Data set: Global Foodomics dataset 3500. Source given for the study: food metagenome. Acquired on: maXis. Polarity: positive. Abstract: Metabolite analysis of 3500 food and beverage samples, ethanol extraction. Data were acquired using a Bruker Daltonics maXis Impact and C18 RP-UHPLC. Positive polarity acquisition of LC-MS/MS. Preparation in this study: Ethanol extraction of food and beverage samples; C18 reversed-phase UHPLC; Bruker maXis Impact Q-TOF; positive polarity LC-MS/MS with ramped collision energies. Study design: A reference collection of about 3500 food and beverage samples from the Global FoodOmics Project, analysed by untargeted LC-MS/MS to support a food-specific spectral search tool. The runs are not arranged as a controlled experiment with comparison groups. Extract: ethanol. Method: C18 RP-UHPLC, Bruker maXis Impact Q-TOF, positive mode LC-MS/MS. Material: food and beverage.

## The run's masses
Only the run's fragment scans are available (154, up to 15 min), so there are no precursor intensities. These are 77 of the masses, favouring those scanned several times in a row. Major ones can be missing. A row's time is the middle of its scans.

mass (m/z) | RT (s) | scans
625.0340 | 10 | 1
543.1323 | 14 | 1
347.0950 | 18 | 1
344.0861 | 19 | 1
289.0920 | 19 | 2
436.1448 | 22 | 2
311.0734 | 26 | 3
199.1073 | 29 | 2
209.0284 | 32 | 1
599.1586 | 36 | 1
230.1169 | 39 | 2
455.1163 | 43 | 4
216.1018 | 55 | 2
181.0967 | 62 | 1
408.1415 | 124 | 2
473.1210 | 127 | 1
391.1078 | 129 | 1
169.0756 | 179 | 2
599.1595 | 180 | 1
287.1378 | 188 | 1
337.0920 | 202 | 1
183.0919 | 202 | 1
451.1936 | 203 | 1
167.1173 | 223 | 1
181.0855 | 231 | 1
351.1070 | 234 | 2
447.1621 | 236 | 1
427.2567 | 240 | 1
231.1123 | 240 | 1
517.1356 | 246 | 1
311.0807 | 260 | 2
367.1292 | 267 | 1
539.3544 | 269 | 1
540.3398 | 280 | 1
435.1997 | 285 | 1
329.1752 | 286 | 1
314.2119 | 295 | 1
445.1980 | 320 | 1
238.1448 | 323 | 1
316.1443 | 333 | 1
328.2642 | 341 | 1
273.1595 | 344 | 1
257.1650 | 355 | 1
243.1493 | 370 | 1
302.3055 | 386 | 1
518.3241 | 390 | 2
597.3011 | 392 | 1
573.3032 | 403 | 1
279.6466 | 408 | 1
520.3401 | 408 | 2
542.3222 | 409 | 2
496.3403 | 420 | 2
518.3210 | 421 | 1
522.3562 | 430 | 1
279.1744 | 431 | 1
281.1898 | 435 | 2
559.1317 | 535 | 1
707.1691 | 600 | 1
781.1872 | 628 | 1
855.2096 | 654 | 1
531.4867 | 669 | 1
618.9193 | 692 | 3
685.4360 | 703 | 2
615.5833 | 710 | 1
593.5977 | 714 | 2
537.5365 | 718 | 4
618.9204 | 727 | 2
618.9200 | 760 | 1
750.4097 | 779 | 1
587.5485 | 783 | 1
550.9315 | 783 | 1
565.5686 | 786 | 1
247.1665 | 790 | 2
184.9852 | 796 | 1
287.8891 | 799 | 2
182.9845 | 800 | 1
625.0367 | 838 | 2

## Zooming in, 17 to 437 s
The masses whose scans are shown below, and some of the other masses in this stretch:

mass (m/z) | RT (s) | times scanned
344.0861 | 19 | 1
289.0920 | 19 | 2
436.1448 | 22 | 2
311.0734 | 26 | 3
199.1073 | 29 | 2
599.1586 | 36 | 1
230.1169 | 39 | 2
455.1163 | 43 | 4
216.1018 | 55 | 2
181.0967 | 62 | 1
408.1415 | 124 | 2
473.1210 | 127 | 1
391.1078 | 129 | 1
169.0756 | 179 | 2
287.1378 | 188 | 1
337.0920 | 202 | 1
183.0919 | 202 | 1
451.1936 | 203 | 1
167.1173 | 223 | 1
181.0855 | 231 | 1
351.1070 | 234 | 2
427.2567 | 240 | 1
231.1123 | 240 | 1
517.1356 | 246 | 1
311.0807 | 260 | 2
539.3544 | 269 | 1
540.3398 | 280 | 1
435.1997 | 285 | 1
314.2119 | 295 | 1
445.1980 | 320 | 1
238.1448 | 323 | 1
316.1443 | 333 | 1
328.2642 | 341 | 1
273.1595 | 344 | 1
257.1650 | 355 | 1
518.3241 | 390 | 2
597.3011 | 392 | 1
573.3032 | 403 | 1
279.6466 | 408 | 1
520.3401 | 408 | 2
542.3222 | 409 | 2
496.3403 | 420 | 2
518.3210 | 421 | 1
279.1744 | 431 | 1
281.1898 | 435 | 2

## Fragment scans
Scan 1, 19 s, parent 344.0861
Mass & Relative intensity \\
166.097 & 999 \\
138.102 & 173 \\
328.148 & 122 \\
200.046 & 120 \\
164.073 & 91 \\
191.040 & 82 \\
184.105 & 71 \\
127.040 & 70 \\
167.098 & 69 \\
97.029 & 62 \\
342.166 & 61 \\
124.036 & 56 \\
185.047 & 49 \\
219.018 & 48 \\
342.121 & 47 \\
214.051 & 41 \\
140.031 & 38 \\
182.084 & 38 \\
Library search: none. Ranked ion formulas (unconfirmed): C14H13F3N3O4+, score 0.16.

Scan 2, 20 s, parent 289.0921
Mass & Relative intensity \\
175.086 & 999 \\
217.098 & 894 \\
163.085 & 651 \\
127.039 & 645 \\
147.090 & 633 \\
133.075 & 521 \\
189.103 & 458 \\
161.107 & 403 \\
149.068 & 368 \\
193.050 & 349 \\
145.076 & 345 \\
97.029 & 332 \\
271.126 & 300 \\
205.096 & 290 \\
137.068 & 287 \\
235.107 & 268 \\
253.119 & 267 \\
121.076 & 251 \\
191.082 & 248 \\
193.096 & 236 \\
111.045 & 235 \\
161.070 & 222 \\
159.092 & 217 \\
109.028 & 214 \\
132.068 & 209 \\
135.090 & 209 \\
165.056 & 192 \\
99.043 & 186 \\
The ion is C12H17O8+. A better scan would help confirm this. Some main peaks are unassigned, so the spectrum may be mixed.

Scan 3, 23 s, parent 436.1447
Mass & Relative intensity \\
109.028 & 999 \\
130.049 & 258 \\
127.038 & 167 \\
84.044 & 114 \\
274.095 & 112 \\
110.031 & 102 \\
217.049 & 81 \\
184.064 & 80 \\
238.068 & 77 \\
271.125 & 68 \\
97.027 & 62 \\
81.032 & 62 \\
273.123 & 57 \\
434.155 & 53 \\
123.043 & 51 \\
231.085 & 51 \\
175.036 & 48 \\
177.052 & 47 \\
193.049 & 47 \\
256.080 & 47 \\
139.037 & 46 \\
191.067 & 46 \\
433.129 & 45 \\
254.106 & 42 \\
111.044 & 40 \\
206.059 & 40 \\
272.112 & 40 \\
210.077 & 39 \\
The ion is C17H26NO12+. (p = 0.96). Class: Carboxylic acids and derivatives.
Annotated peaks:
256.080 = C11H14NO6+
231.085 = C10H15O6+
217.049 = C12H9O4+
206.059 = C14H8NO+
193.049 = C10H9O4+
127.038 = C6H7O3+
111.044 = C6H7O2+
109.028 = C6H5O2+
97.027 = C5H5O2+
81.032 = C5H5O+

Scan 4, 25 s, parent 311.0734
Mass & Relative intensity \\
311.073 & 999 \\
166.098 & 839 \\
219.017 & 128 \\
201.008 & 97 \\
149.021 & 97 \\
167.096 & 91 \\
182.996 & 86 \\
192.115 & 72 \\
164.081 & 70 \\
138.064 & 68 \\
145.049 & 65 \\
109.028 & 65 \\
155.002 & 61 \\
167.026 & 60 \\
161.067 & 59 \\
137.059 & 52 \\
The ion is C12H16NaO8+. Another ion of the same compound would help confirm this. (p = 0.93).
Annotated peaks:
311.073 = C12H16NaO8+ precursor
166.098 = C10H14O2+•
149.021 = C6H6NaO3+
145.049 = C6H9O4+
137.059 = C8H9O2+
109.028 = C6H5O2+

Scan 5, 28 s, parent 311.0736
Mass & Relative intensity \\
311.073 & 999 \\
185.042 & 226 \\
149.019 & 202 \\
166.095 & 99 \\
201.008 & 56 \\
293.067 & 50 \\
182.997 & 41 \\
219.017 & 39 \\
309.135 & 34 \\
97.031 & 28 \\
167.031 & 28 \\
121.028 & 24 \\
Best ion formula, uncertain: C12H16NaO8+. Another ion of the same compound would help confirm this.

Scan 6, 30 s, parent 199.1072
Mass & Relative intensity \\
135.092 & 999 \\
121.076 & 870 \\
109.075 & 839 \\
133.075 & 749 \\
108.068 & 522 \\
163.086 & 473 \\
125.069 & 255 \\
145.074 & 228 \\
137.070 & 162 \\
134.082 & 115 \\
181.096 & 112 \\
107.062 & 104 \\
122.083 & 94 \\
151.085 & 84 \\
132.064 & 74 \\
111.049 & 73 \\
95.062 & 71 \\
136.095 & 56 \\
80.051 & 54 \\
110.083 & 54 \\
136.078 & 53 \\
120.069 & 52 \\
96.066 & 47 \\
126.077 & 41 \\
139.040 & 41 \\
Likely formula C9H14N2O3 ([M+H]+, ion C9H15N2O3+). (p = 1.00). Class: Diazines.
Annotated peaks:
181.096 = C9H13N2O2+ loss of H2O
163.086 = C9H11N2O+ loss of 2 H2O
151.085 = C8H11N2O+ loss of CH4O2
137.070 = C7H9N2O+ loss of C2H6O2
135.092 = C8H11N2+ loss of CH2O2 + H2O
133.075 = C8H9N2+
132.064 = C5H10NO3+ loss of C4H5N
121.076 = C7H9N2+ loss of C2H6O3
109.075 = C6H9N2+ loss of C3H6O3
108.068 = C6H8N2+•
Possible structures for C9H14N2O3 [M+H]+ (probability):
2-Methyl-3-(2',3',4'-trihydroxybutyl)pyrazine, Cc1nccnc1CC(O)C(O)CO, p=36%
4-(6-methylpyrazin-2-yl)butane-1,2,3-triol, Cc1cncc(CC(O)C(O)CO)n1, p=17%
none of these, p=47%

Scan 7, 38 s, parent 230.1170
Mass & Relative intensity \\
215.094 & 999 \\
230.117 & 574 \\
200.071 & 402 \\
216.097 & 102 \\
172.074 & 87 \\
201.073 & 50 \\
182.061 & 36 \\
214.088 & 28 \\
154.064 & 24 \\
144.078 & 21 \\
Likely formula C14H15NO2 ([M+H]+, ion C14H16NO2+). (p = 0.98).
Annotated peaks:
230.117 = C14H16NO2+ precursor
215.094 = C13H13NO2+•
200.071 = C12H10NO2+ loss of C2H6
172.074 = C11H10NO+ loss of C3H6O

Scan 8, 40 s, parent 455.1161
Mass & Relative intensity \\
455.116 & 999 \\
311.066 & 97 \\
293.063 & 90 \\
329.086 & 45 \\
Likely formula C18H24O12 ([M+Na]+, ion C18H24NaO12+). (p = 0.72).
Annotated peaks:
455.116 = C18H24NaO12+ precursor
329.086 = C14H17O9+
293.063 = C12H14NaO7+
Possible structures for C18H24O12 [M+Na]+ (probability):
Griselinoside, COC(=O)C1=COC(OC2OC(CO)C(O)C(O)C2O)C2C(C(=O)OC)CC(=O)C12, p=40%
Asperulosidic acid, CC(=O)OCC1=CC(O)C2C(C(=O)O)=COC(OC3OC(CO)C(O)C(O)C3O)C12, p=17%
COC(=O)C1=COC(OC2OC(CO)C(O)C(O)C2O)C2CCC(=O)C12C(=O)OC, p=7%
none of these, p=36%

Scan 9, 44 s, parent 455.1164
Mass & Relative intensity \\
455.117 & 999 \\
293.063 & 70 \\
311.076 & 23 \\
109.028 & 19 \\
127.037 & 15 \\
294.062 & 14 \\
Likely formula C18H24O12 ([M+Na]+, ion C18H24NaO12+). A better scan would help confirm this. (p = 0.87).
Annotated peaks:
455.117 = C18H24NaO12+ precursor
311.076 = C14H15O8+
293.063 = C12H14NaO7+
127.037 = C4H8NaO3+
109.028 = C6H5O2+
Possible structures for C18H24O12 [M+Na]+ (probability):
Griselinoside, COC(=O)C1=COC(OC2OC(CO)C(O)C(O)C2O)C2C(C(=O)OC)CC(=O)C12, p=19%
Asperulosidic acid, CC(=O)OCC1=CC(O)C2C(C(=O)O)=COC(OC3OC(CO)C(O)C(O)C3O)C12, p=6%
none of these, p=75%

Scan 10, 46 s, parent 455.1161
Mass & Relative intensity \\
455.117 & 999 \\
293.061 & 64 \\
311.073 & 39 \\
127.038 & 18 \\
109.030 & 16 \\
Likely formula C18H24O12 ([M+Na]+, ion C18H24NaO12+). A better scan would help confirm this. (p = 0.88).
Annotated peaks:
455.117 = C18H24NaO12+ precursor
293.061 = C12H14NaO7+
127.038 = C6H7O3+
Possible structures for C18H24O12 [M+Na]+ (probability):
Griselinoside, COC(=O)C1=COC(OC2OC(CO)C(O)C(O)C2O)C2C(C(=O)OC)CC(=O)C12, p=19%
Asperulosidic acid, CC(=O)OCC1=CC(O)C2C(C(=O)O)=COC(OC3OC(CO)C(O)C(O)C3O)C12, p=6%
none of these, p=75%

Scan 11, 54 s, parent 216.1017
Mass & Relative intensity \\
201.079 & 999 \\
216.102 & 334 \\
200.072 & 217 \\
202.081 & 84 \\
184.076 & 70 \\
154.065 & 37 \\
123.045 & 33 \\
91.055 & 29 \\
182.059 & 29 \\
Likely formula C13H13NO2 ([M+H]+, ion C13H14NO2+). (p = 0.82).
Annotated peaks:
216.102 = C13H14NO2+ precursor
201.079 = C12H11NO2+•
184.076 = C12H10NO+ loss of CH4O

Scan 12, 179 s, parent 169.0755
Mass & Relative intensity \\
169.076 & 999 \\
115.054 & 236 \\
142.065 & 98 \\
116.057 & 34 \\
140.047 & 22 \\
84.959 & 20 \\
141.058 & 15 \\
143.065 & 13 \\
[M+H]+ of C11H8N2; best candidate, uncertain: Norharman, c1ccc2c(c1)[nH]c1cnccc12. (p = 0.58). Class: Indoles and derivatives.
Annotated peaks:
169.076 = C11H9N2+ precursor
142.065 = C10H8N+ loss of HCN
115.054 = C9H7+ loss of C2H2N2
Possible structures for C11H8N2 [M+H]+ (probability):
Norharman, c1ccc2c(c1)[nH]c1cnccc12, p=58%
5-Carboline, c1ccc2c(c1)[nH]c1ccncc12, p=5%
none of these, p=37%

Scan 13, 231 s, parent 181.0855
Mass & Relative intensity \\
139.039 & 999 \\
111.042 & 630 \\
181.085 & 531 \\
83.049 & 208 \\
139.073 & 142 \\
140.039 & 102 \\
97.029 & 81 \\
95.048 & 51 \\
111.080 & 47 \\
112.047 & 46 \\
Best ion formula, uncertain: C10H13O3+. The call may need more than this one scan. (p = 0.77).
Annotated peaks:
181.085 = C10H13O3+ precursor
139.039 = C7H7O3+ loss of C3H6
111.080 = C7H11O+ loss of C3H2O2
95.048 = C6H7O+ loss of C4H6O2
83.049 = C5H7O+ loss of C5H6O2

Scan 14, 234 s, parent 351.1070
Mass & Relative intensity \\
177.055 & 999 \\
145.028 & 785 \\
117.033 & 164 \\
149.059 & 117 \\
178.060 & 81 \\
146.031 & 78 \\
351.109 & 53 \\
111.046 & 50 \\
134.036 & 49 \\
The ion is C17H19O8+. (p = 1.00). Class: Cinnamic acids and derivatives.
Annotated peaks:
351.109 = C17H19O8+ precursor
177.055 = C10H9O3+
149.059 = C9H9O2+
145.028 = C9H5O2+
117.033 = C8H5O+

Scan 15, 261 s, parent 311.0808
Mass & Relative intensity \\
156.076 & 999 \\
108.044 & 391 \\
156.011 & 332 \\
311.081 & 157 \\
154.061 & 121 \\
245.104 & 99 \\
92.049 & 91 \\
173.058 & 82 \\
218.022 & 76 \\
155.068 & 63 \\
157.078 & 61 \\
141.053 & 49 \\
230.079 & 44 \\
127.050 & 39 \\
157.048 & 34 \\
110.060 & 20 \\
Likely Sulfadimethoxine, COc1cc(NS(=O)(=O)c2ccc(N)cc2)nc(OC)n1 (C12H14N4O4S, [M+H]+). (p = 0.79). Class: Benzene and substituted derivatives.
Annotated peaks:
311.081 = C12H15N4O4S+ precursor
245.104 = C12H13N4O2+ loss of H2O2S
218.022 = C6H8N3O4S+ loss of C6H7N
156.076 = C6H10N3O2+
156.011 = C6H6NO2S+
154.061 = C6H8N3O2+
108.044 = C6H6NO+
92.049 = C6H6N+
Possible structures for C12H14N4O4S [M+H]+ (probability):
Sulfadimethoxine, COc1cc(NS(=O)(=O)c2ccc(N)cc2)nc(OC)n1, p=79%
sulphamoprine, COc1cc(OC)nc(NS(=O)(=O)c2ccc(N)cc2)n1, p=9%
Sulfadoxine, COc1ncnc(NS(=O)(=O)c2ccc(N)cc2)c1OC, p=5%
none of these, p=7%

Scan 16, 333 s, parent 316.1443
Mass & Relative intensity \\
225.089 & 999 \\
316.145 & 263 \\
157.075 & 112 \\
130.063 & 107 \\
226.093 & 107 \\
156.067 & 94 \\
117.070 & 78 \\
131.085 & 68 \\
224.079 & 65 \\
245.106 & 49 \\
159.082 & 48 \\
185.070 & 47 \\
Likely formula C20H17N3O ([M+H]+, ion C20H18N3O+). (p = 0.77).
Annotated peaks:
316.145 = C20H18N3O+ precursor
245.106 = C17H13N2+ loss of C3H5NO
225.089 = C13H11N3O+•
185.070 = C11H9N2O+
157.075 = C10H9N2+
131.085 = C10H11+
117.070 = C9H9+

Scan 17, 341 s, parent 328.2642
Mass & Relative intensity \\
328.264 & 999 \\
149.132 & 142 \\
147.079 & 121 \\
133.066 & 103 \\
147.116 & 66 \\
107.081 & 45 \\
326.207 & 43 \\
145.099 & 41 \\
Best ion formula, uncertain: C22H34NO+. (p = 0.60).
Annotated peaks:
328.264 = C22H34NO+ precursor
149.132 = C11H17+
147.116 = C11H15+
147.079 = C10H11O+

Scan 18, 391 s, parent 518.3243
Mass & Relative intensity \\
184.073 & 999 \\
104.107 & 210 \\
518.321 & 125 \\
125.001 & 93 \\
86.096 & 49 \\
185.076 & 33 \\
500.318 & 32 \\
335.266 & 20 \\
[M+H]+ of LPC 18:3, C26H48NO7P (rule-based lipid annotation).
Annotated peaks:
518.321 = C26H49NO7P+ precursor
184.073 = C5H15NO4P+
104.107 = C5H14NO+
86.096 = C5H12N+

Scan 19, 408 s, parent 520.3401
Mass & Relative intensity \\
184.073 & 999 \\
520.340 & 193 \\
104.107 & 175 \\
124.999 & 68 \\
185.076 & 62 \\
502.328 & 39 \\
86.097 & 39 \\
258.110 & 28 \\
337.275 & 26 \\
LPC 18:2, C26H50NO7P, [M+H]+; lysophosphatidylcholine by its class-specific fragments. Double-bond position and branching are not determined.
Annotated peaks:
520.340 = C26H51NO7P+ precursor
184.073 = C5H15NO4P+
124.999 = C2H6O4P+
104.107 = C5H14NO+

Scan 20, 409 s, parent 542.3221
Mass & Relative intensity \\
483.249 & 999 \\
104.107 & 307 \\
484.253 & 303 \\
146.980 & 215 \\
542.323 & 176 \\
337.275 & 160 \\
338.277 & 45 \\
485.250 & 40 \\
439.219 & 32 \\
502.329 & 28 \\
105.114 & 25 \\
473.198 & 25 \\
Elutes with scan 19, and together they fit one molecule, C26H50NO7P, as [M+H]+ there and [M+Na]+ here. So this ion is probably C26H50NNaO7P+.
Annotated peaks:
542.323 = C26H50NNaO7P+ precursor
483.249 = C23H41NaO7P+ loss of C3H9N
337.275 = C21H37O3+
146.980 = C2H5NaO4P+
104.107 = C5H14NO+

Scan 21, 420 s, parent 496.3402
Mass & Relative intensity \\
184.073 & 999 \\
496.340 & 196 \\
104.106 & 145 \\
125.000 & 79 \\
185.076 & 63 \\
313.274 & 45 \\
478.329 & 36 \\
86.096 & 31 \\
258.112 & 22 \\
[M+H]+ of LPC 16:0, C24H50NO7P (rule-based lipid annotation).
Annotated peaks:
496.340 = C24H51NO7P+ precursor
313.274 = C19H37O3+
184.073 = C5H15NO4P+
125.000 = C2H6O4P+
104.106 = C5H14NO+

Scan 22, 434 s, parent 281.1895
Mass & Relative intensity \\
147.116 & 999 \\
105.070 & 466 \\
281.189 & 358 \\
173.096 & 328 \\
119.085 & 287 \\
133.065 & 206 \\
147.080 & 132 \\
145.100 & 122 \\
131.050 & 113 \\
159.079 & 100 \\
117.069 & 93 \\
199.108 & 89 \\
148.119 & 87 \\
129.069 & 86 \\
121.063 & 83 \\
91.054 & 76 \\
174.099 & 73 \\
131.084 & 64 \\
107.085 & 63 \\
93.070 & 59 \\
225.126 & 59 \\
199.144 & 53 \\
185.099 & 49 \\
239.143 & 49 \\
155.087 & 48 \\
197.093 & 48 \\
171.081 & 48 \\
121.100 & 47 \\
The ion is C20H25O+. (p = 0.99).
Annotated peaks:
281.189 = C20H25O+ precursor
239.143 = C17H19O+ loss of C3H6
225.126 = C16H17O+ loss of C4H8
173.096 = C12H13O+
171.081 = C12H11O+
159.079 = C11H11O+
147.116 = C11H15+
147.080 = C10H11O+
145.100 = C11H13+
133.065 = C9H9O+
129.069 = C10H9+
121.100 = C9H13+
121.063 = C8H9O+
119.085 = C9H11+
117.069 = C9H9+
107.085 = C8H11+
105.070 = C8H9+
93.070 = C7H9+
91.054 = C7H7+
Possible structures (probability):
CC12CCc3occc3C1CCC13CC(C=O)C(CCC12)C3 as [M+H-H2O]+, p=13%
Cafestol, CC12CCc3occc3C1CCC13CC(CCC12)C(O)(CO)C3 as [M+H-2H2O]+, p=8%
CC12C=Cc3occc3C1CCC1(C)C3C(CO)C3CCC21 as [M+H-H2O]+, p=4%
none of these, p=75%

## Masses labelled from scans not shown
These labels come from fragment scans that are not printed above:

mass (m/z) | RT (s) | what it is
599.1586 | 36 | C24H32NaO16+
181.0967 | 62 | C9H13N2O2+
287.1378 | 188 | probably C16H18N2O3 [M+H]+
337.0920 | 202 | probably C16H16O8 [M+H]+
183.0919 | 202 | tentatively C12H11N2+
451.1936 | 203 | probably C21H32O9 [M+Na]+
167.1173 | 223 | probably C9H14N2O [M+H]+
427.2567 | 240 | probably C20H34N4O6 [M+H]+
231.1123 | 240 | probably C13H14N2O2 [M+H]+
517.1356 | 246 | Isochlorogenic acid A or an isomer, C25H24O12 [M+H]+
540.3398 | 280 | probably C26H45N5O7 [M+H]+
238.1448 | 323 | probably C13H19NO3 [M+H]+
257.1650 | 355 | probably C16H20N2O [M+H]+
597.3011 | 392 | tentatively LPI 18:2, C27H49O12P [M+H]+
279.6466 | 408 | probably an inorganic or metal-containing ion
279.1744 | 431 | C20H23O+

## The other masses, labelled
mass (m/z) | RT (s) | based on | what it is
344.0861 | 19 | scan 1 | unknown
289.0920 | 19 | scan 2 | probably C12H17O8+ (the spectrum may be mixed)
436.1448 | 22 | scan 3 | C17H26NO12+
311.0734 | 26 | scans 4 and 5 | probably C12H16NaO8+
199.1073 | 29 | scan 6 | probably C9H14N2O3 [M+H]+
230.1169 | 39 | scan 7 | probably C14H15NO2 [M+H]+
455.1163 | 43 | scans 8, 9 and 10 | probably C18H24O12 [M+Na]+
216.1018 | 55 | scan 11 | probably C13H13NO2 [M+H]+
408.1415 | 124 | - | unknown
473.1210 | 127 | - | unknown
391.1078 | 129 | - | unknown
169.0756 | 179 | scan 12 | tentatively Norharman, C11H8N2 [M+H]+
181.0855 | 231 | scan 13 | tentatively C10H13O3+
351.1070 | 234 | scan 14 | C17H19O8+
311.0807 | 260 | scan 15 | likely Sulfadimethoxine, C12H14N4O4S [M+H]+, often an added standard
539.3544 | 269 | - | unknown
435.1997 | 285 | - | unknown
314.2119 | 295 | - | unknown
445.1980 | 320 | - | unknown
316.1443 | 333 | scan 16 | probably C20H17N3O [M+H]+
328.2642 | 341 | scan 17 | tentatively C22H34NO+
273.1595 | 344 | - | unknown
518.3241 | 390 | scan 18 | LPC 18:3, C26H48NO7P [M+H]+
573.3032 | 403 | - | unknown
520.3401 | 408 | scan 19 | LPC 18:2, C26H50NO7P [M+H]+
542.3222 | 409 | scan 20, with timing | probably [M+Na]+ of the molecule that gives 520.3401 (LPC 18:2)
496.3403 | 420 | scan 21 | LPC 16:0, C24H50NO7P [M+H]+
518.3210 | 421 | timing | probably [M+Na]+ of the molecule that gives 496.3403 (LPC 16:0)
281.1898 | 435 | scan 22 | C20H25O+

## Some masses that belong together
- At 408 s, 2 masses probably come from one molecule, LPC 18:2 (C26H50NO7P): 520.3401 [M+H]+ and 542.3222 [M+Na]+.
- At 420 s, 2 masses probably come from one molecule, LPC 16:0 (C24H50NO7P): 496.3403 [M+H]+ and 518.3210 [M+Na]+.